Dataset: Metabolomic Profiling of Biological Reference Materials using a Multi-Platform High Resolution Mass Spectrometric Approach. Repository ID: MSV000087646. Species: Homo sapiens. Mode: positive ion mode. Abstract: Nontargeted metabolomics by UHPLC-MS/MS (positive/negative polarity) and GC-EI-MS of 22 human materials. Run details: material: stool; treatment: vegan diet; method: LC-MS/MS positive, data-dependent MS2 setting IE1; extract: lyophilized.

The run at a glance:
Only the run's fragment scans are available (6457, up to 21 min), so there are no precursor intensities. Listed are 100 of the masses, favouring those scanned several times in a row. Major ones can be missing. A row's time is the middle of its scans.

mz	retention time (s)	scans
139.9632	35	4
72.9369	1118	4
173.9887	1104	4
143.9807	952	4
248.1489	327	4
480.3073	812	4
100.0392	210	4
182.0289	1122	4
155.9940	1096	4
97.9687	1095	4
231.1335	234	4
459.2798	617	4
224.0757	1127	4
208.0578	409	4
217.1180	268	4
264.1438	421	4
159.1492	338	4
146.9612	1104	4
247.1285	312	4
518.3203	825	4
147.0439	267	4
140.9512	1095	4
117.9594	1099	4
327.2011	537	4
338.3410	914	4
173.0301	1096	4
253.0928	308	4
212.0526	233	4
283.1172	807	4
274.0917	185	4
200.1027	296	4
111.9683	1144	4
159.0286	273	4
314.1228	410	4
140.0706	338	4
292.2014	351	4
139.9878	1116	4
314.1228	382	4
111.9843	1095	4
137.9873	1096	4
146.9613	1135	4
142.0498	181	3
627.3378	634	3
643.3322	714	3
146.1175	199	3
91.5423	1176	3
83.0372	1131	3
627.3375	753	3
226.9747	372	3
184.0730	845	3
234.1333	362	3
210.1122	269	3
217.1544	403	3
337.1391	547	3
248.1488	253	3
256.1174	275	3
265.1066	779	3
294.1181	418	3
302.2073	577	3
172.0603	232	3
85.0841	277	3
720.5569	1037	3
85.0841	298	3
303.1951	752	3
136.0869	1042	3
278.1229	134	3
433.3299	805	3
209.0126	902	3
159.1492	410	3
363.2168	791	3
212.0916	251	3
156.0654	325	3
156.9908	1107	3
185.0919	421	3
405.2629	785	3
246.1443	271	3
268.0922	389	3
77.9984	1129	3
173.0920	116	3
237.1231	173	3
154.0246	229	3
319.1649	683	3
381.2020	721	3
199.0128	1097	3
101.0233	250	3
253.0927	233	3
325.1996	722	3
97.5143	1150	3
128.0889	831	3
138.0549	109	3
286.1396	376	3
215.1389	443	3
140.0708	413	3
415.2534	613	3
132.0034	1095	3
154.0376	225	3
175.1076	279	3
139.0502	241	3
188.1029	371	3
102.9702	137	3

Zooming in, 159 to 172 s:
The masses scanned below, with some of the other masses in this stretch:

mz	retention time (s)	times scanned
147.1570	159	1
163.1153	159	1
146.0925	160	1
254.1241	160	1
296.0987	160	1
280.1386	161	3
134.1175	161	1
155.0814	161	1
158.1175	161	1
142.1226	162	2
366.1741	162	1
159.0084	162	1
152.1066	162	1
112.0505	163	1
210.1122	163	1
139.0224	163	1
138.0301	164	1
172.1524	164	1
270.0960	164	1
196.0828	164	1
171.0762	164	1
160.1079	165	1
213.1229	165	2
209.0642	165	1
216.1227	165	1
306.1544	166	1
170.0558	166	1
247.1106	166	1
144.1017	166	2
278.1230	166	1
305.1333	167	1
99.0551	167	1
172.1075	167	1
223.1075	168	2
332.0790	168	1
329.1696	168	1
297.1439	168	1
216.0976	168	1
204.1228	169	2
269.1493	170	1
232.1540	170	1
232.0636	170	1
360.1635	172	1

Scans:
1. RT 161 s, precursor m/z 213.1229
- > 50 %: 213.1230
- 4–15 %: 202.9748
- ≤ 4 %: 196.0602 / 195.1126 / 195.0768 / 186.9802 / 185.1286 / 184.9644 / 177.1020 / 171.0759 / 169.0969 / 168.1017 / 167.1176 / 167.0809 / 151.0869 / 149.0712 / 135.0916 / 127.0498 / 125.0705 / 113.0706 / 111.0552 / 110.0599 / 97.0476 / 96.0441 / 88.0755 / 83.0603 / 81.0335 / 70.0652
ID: The ion is C10H17N2O3+. A better scan would help confirm this.

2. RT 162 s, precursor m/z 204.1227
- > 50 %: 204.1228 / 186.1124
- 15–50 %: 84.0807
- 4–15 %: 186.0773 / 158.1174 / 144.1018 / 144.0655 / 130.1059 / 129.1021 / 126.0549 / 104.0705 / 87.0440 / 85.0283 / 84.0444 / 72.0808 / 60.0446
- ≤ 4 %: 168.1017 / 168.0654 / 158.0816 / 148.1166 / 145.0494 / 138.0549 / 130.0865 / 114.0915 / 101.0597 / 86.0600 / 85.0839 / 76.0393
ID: The ion is C9H18NO4+.
Annotated peaks:
- 204.1228 C9H18NO4+ (precursor)
- 186.1124 C9H16NO3+ (loss of H2O)
- 158.1174 C8H16NO2+ (loss of CH2O2)
- 144.1018 C7H14NO2+ (loss of C2H4O2)
- 144.0655 C6H10NO3+ (loss of C3H8O)
- 126.0549 C6H8NO2+
- 104.0705 C4H10NO2+
- 87.0440 C4H7O2+
- 85.0283 C4H5O2+
- 84.0807 C5H10N+
- 84.0444 C4H6NO+
- 72.0808 C4H10N+
- 60.0446 C2H6NO+

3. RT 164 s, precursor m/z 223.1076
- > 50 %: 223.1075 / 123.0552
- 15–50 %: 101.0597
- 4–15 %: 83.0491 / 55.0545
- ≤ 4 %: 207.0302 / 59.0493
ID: [M]+ of C11H15N2O3; a weak lead is 5-(3-carbamoylpyridin-1-ium-1-yl)pentanoic acid, NC(=O)c1ccc[n+](CCCCC(=O)O)c1 or something close to it.
Annotated peaks:
- 223.1075 C11H15N2O3+ (precursor)
- 123.0552 C6H7N2O+
- 101.0597 C5H9O2+
- 83.0491 C5H7O+
- 55.0545 C4H7+
Structure candidates for C11H15N2O3 [M]+, most likely first:
- 5-(3-carbamoylpyridin-1-ium-1-yl)pentanoic acid, NC(=O)c1ccc[n+](CCCCC(=O)O)c1: 0.48
- 5-(4-carbamoylpyridin-1-ium-1-yl)pentanoic acid, NC(=O)c1cc[n+](CCCCC(=O)O)cc1: 0.12
- none of these: 0.40

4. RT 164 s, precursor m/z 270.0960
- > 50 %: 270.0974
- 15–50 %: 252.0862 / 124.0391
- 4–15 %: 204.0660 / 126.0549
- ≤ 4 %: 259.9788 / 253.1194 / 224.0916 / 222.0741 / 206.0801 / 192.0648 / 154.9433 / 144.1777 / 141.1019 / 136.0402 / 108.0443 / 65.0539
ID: Tentative formulas, best first: C12H16NO6+ 0.90. The first would be C12H15NO6 as [M+H]+. Assuming C12H16NO6+: fragments: 252.0862 C12H14NO5+, 224.0916 C11H14NO4+, 206.0801 C11H12NO3+, 204.0660 C11H10NO3+, 192.0648 C10H10NO3+, 136.0402 C7H6NO2+, 126.0549 C6H8NO2+, 124.0391 C6H6NO2+, 108.0443 C6H6NO+. Precursor loses H2O to 252.0862, CH2O2 to 224.0916, C6H10O4 to 124.0391, C6H10O5 to 108.0443.

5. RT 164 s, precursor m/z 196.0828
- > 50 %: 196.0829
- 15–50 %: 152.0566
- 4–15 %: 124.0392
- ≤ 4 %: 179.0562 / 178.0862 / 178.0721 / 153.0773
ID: Ion C7H10N5O2+, likely [M+H]+ of C7H9N5O2; structure open.
Annotated peaks:
- 196.0829 C7H10N5O2+ (precursor)
- 152.0566 C5H6N5O+ (loss of C2H4O)
Structure candidates for C7H9N5O2 [M+H]+, most likely first:
- 2-amino-7-(2-hydroxyethyl)-1H-purin-6-one, Nc1nc2ncn(CCO)c2c(=O)[nH]1: 0.06
- 2-amino-9-(2-hydroxyethyl)-1H-purin-6-one, Nc1nc2c(ncn2CCO)c(=O)[nH]1: 0.05
- none of these: 0.89

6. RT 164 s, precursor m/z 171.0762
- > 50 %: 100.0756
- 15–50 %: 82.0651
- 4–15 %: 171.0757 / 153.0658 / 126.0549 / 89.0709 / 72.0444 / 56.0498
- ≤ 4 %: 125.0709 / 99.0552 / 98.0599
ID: The ion is C7H11N2O3+.
Annotated peaks:
- 171.0757 C7H11N2O3+ (precursor)
- 153.0658 C7H9N2O2+ (loss of H2O)
- 126.0549 C6H8NO2+ (loss of CH3NO)
- 100.0756 C5H10NO+ (loss of C2HNO2)
- 89.0709 C3H9N2O+ (loss of C4H2O2)
- 82.0651 C5H8N+ (loss of C2H3NO3)
- 72.0444 C3H6NO+ (loss of C4H5NO2)
- 56.0498 C3H6N+

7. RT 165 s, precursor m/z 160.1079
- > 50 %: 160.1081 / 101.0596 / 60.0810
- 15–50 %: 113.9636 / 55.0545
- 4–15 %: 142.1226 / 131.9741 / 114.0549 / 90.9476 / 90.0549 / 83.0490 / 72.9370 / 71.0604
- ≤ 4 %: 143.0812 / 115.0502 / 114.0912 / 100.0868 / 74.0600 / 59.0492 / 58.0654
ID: Ion C6H14N3O2+, likely [M+H]+ of C6H13N3O2; structure open. A better scan would help confirm this.
Annotated peaks:
- 160.1081 C6H14N3O2+ (precursor)
- 114.0549 C5H8NO2+ (loss of CH6N2)
- 101.0596 C5H9O2+ (loss of CH5N3)
- 90.0549 C3H8NO2+ (loss of C3H6N2)
- 83.0490 C5H7O+ (loss of CH7N3O)
- 71.0604 C3H7N2+ (loss of C3H7NO2)
- 60.0810 C3H10N+
- 55.0545 C4H7+

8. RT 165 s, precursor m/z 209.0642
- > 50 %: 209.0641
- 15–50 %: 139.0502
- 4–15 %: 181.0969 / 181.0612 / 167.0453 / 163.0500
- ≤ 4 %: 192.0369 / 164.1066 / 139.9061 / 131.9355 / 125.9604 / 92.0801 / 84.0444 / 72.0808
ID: The ion is C6H10N4NaO3+. Another ion of the same compound would help confirm this.

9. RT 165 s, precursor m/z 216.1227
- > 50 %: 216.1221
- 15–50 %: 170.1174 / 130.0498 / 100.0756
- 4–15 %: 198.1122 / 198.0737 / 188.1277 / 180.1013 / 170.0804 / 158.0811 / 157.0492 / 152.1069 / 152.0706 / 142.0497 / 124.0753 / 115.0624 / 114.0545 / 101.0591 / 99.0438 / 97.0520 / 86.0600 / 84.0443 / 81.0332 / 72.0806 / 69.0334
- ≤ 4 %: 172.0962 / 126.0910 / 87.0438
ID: Ion C10H18NO4+, likely [M+H]+ of C10H17NO4; structure open.
Annotated peaks:
- 216.1221 C10H18NO4+ (precursor)
- 198.1122 C10H16NO3+ (loss of H2O)
- 188.1277 C9H18NO3+ (loss of CO)
- 180.1013 C10H14NO2+ (loss of 2 H2O)
- 172.0962 C8H14NO3+ (loss of C2H4O)
- 170.1174 C9H16NO2+ (loss of CH2O2)
- 170.0804 C8H12NO3+ (loss of C2H6O)
- 158.0811 C7H12NO3+ (loss of C3H6O)
- 157.0492 C7H9O4+ (loss of C3H9N)
- 152.1069 C9H14NO+ (loss of CH2O2 + H2O)
- 152.0706 C8H10NO2+
- 142.0497 C6H8NO3+ (loss of C4H10O)
- 130.0498 C5H8NO3+ (loss of C5H10O)
- 126.0910 C7H12NO+ (loss of C3H6O3)
- 124.0753 C7H10NO+ (loss of C3H8O3)
- 114.0545 C5H8NO2+
- 101.0591 C5H9O2+
- 100.0756 C5H10NO+
- 99.0438 C5H7O2+
- 87.0438 C4H7O2+
- 86.0600 C4H8NO+
- 84.0443 C4H6NO+
- 81.0332 C5H5O+
- 72.0806 C4H10N+
- 69.0334 C4H5O+

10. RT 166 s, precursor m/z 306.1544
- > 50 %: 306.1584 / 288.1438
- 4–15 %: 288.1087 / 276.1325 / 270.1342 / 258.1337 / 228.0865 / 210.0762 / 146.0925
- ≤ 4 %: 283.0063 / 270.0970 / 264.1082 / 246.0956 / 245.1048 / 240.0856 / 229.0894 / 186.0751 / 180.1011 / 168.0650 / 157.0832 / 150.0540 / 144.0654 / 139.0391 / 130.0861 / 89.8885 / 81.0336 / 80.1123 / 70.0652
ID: Tentative formulas, best first: C13H24NO7+ 0.92. The first would be C13H23NO7 as [M+H]+. Assuming C13H24NO7+: fragments: 288.1438 C13H22NO6+, 270.1342 C13H20NO5+, 258.1337 C12H20NO5+, 228.0865 C10H14NO5+, 210.0762 C10H12NO4+, 186.0751 C8H12NO4+, 168.0650 C8H10NO3+, 70.0652 C4H8N+. Precursor loses H2O to 288.1438, 2 H2O to 270.1342.

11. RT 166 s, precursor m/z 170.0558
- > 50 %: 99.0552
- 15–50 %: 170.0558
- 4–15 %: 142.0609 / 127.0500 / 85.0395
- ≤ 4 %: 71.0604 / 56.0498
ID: The ion is C6H8N3O3+.
Annotated peaks:
- 170.0558 C6H8N3O3+ (precursor)
- 142.0609 C5H8N3O2+ (loss of CO)
- 127.0500 C5H7N2O2+ (loss of HNCO)
- 99.0552 C4H7N2O+ (loss of C2HNO2)
- 85.0395 C3H5N2O+ (loss of C3H3NO2)

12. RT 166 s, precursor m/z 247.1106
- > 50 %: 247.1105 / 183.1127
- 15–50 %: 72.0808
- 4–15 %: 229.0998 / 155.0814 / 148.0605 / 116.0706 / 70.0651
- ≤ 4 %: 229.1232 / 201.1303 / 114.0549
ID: C10H19N2O3S+ fits the precursor's mass; [M+H]+ of C10H18N2O3S. Structure not assigned.
Annotated peaks:
- 247.1105 C10H19N2O3S+ (precursor)
- 229.0998 C10H17N2O2S+ (loss of H2O)
- 183.1127 C9H15N2O2+ (loss of CH4OS)
- 155.0814 C7H11N2O2+ (loss of C3H8OS)
- 116.0706 C5H10NO2+
- 72.0808 C4H10N+
- 70.0651 C4H8N+

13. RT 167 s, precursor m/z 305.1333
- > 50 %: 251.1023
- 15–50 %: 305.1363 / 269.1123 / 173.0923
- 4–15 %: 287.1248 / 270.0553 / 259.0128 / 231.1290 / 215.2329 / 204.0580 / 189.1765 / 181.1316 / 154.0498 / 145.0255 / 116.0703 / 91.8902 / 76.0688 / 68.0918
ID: The ion is C12H21N2O7+.
Annotated peaks:
- 305.1363 C12H21N2O7+ (precursor)
- 269.1123 C12H17N2O5+ (loss of 2 H2O)
- 251.1023 C12H15N2O4+ (loss of 3 H2O)
- 173.0923 C7H13N2O3+
- 154.0498 C7H8NO3+
- 116.0703 C5H10NO2+

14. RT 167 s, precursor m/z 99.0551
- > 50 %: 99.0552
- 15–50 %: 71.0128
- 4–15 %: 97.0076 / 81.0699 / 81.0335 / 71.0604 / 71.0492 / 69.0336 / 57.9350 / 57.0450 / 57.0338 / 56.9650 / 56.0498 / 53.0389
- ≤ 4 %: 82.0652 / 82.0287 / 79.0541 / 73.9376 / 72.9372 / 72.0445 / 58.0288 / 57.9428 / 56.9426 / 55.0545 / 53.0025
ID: The ion is C4H7N2O+.

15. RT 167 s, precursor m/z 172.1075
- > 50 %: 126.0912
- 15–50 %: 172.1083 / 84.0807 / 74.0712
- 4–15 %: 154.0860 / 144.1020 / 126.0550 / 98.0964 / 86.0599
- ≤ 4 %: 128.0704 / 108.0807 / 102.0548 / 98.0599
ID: Ion C7H14N3O2+, likely [M+H]+ of C7H13N3O2; structure open.

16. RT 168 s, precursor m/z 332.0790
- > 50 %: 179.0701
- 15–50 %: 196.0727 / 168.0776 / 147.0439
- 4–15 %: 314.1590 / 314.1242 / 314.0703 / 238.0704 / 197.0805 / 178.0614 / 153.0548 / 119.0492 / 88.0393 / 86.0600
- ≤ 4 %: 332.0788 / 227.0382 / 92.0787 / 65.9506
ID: Tentative formulas, best first: C13H18NO7S+ 0.38. By mass alone: 88.0393 C3H6NO2+, 86.0600 C4H8NO+.

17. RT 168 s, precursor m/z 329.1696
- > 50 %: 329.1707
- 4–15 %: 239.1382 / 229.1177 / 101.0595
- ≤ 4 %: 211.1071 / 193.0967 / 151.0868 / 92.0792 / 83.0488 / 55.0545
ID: Tentative formulas, best first: C15H25N2O6+ 0.27. By mass alone: 151.0868 C8H11N2O+, 101.0595 C5H9O2+, 83.0488 C5H7O+, 55.0545 C4H7+.

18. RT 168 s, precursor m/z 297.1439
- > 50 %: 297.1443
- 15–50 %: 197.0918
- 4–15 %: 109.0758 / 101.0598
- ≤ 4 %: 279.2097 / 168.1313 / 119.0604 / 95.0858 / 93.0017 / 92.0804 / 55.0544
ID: Tentative formulas, best first: C14H21N2O5+ 0.82. The first would be C14H20N2O5 as [M+H]+. Assuming C14H21N2O5+: assigned product ions: 197.0918 C9H13N2O3+, 119.0604 C7H7N2+, 109.0758 C6H9N2+, 101.0598 C5H9O2+, 95.0858 C7H11+, 55.0544 C4H7+.

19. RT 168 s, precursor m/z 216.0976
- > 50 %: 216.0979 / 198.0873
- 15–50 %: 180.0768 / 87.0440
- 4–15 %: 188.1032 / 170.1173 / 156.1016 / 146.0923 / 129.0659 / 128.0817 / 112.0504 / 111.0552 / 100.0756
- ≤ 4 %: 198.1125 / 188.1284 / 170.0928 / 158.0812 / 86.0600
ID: Ion C8H14N3O4+, likely [M+H]+ of C8H13N3O4; structure open.
Annotated peaks:
- 216.0979 C8H14N3O4+ (precursor)
- 198.0873 C8H12N3O3+ (loss of H2O)
- 188.1032 C7H14N3O3+ (loss of CO)
- 180.0768 C8H10N3O2+ (loss of 2 H2O)
- 146.0923 C5H12N3O2+ (loss of C3H2O2)
- 129.0659 C5H9N2O2+ (loss of C3H5NO2)
- 128.0817 C5H10N3O+ (loss of C3H4O3)
- 112.0504 C4H6N3O+
- 111.0552 C5H7N2O+
- 100.0756 C5H10NO+
- 87.0440 C4H7O2+

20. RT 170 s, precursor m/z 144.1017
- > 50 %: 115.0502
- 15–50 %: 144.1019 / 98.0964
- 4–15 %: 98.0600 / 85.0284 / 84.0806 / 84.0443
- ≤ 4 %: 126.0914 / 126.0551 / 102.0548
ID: The ion is C7H14NO2+. Some main peaks are unassigned, so the spectrum may be mixed.

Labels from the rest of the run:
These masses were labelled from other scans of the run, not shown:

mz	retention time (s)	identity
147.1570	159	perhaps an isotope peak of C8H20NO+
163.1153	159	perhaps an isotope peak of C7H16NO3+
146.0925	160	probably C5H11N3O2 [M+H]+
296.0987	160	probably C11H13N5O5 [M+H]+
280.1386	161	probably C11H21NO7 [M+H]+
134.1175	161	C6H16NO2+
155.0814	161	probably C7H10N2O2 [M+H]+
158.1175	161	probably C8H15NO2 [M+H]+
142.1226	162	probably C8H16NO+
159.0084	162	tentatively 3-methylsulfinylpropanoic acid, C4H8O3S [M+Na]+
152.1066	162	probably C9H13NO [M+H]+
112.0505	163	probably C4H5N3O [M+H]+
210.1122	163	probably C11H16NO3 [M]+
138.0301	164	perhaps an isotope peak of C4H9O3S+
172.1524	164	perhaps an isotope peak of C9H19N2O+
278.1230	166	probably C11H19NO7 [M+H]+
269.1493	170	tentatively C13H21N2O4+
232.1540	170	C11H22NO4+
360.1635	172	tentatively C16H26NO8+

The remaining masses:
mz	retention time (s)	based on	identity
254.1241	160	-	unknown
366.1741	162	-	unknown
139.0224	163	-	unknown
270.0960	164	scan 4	unknown
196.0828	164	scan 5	probably C7H9N5O2 [M+H]+
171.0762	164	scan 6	C7H11N2O3+
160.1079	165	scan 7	probably C6H13N3O2 [M+H]+
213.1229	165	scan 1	probably C10H17N2O3+
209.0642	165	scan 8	probably C6H10N4NaO3+
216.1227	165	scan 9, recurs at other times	probably C10H17NO4 [M+H]+ (perhaps background, or a peak's tail)
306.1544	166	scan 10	unknown
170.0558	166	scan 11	C6H8N3O3+
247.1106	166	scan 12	probably C10H18N2O3S [M+H]+
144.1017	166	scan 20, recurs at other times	probably C7H14NO2+ (the spectrum may be mixed) (perhaps background, or a peak's tail)
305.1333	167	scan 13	C12H21N2O7+
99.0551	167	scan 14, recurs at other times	probably C4H7N2O+ (perhaps background, or a peak's tail)
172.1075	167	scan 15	probably C7H13N3O2 [M+H]+
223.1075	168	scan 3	tentatively 5-(3-carbamoylpyridin-1-ium-1-yl)pentanoic acid or an isomer, C11H15N2O3 [M]+
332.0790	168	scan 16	unknown
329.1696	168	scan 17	unknown
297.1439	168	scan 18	unknown
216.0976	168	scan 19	probably C8H13N3O4 [M+H]+
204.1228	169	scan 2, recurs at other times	C9H18NO4+ (perhaps background, or a peak's tail)
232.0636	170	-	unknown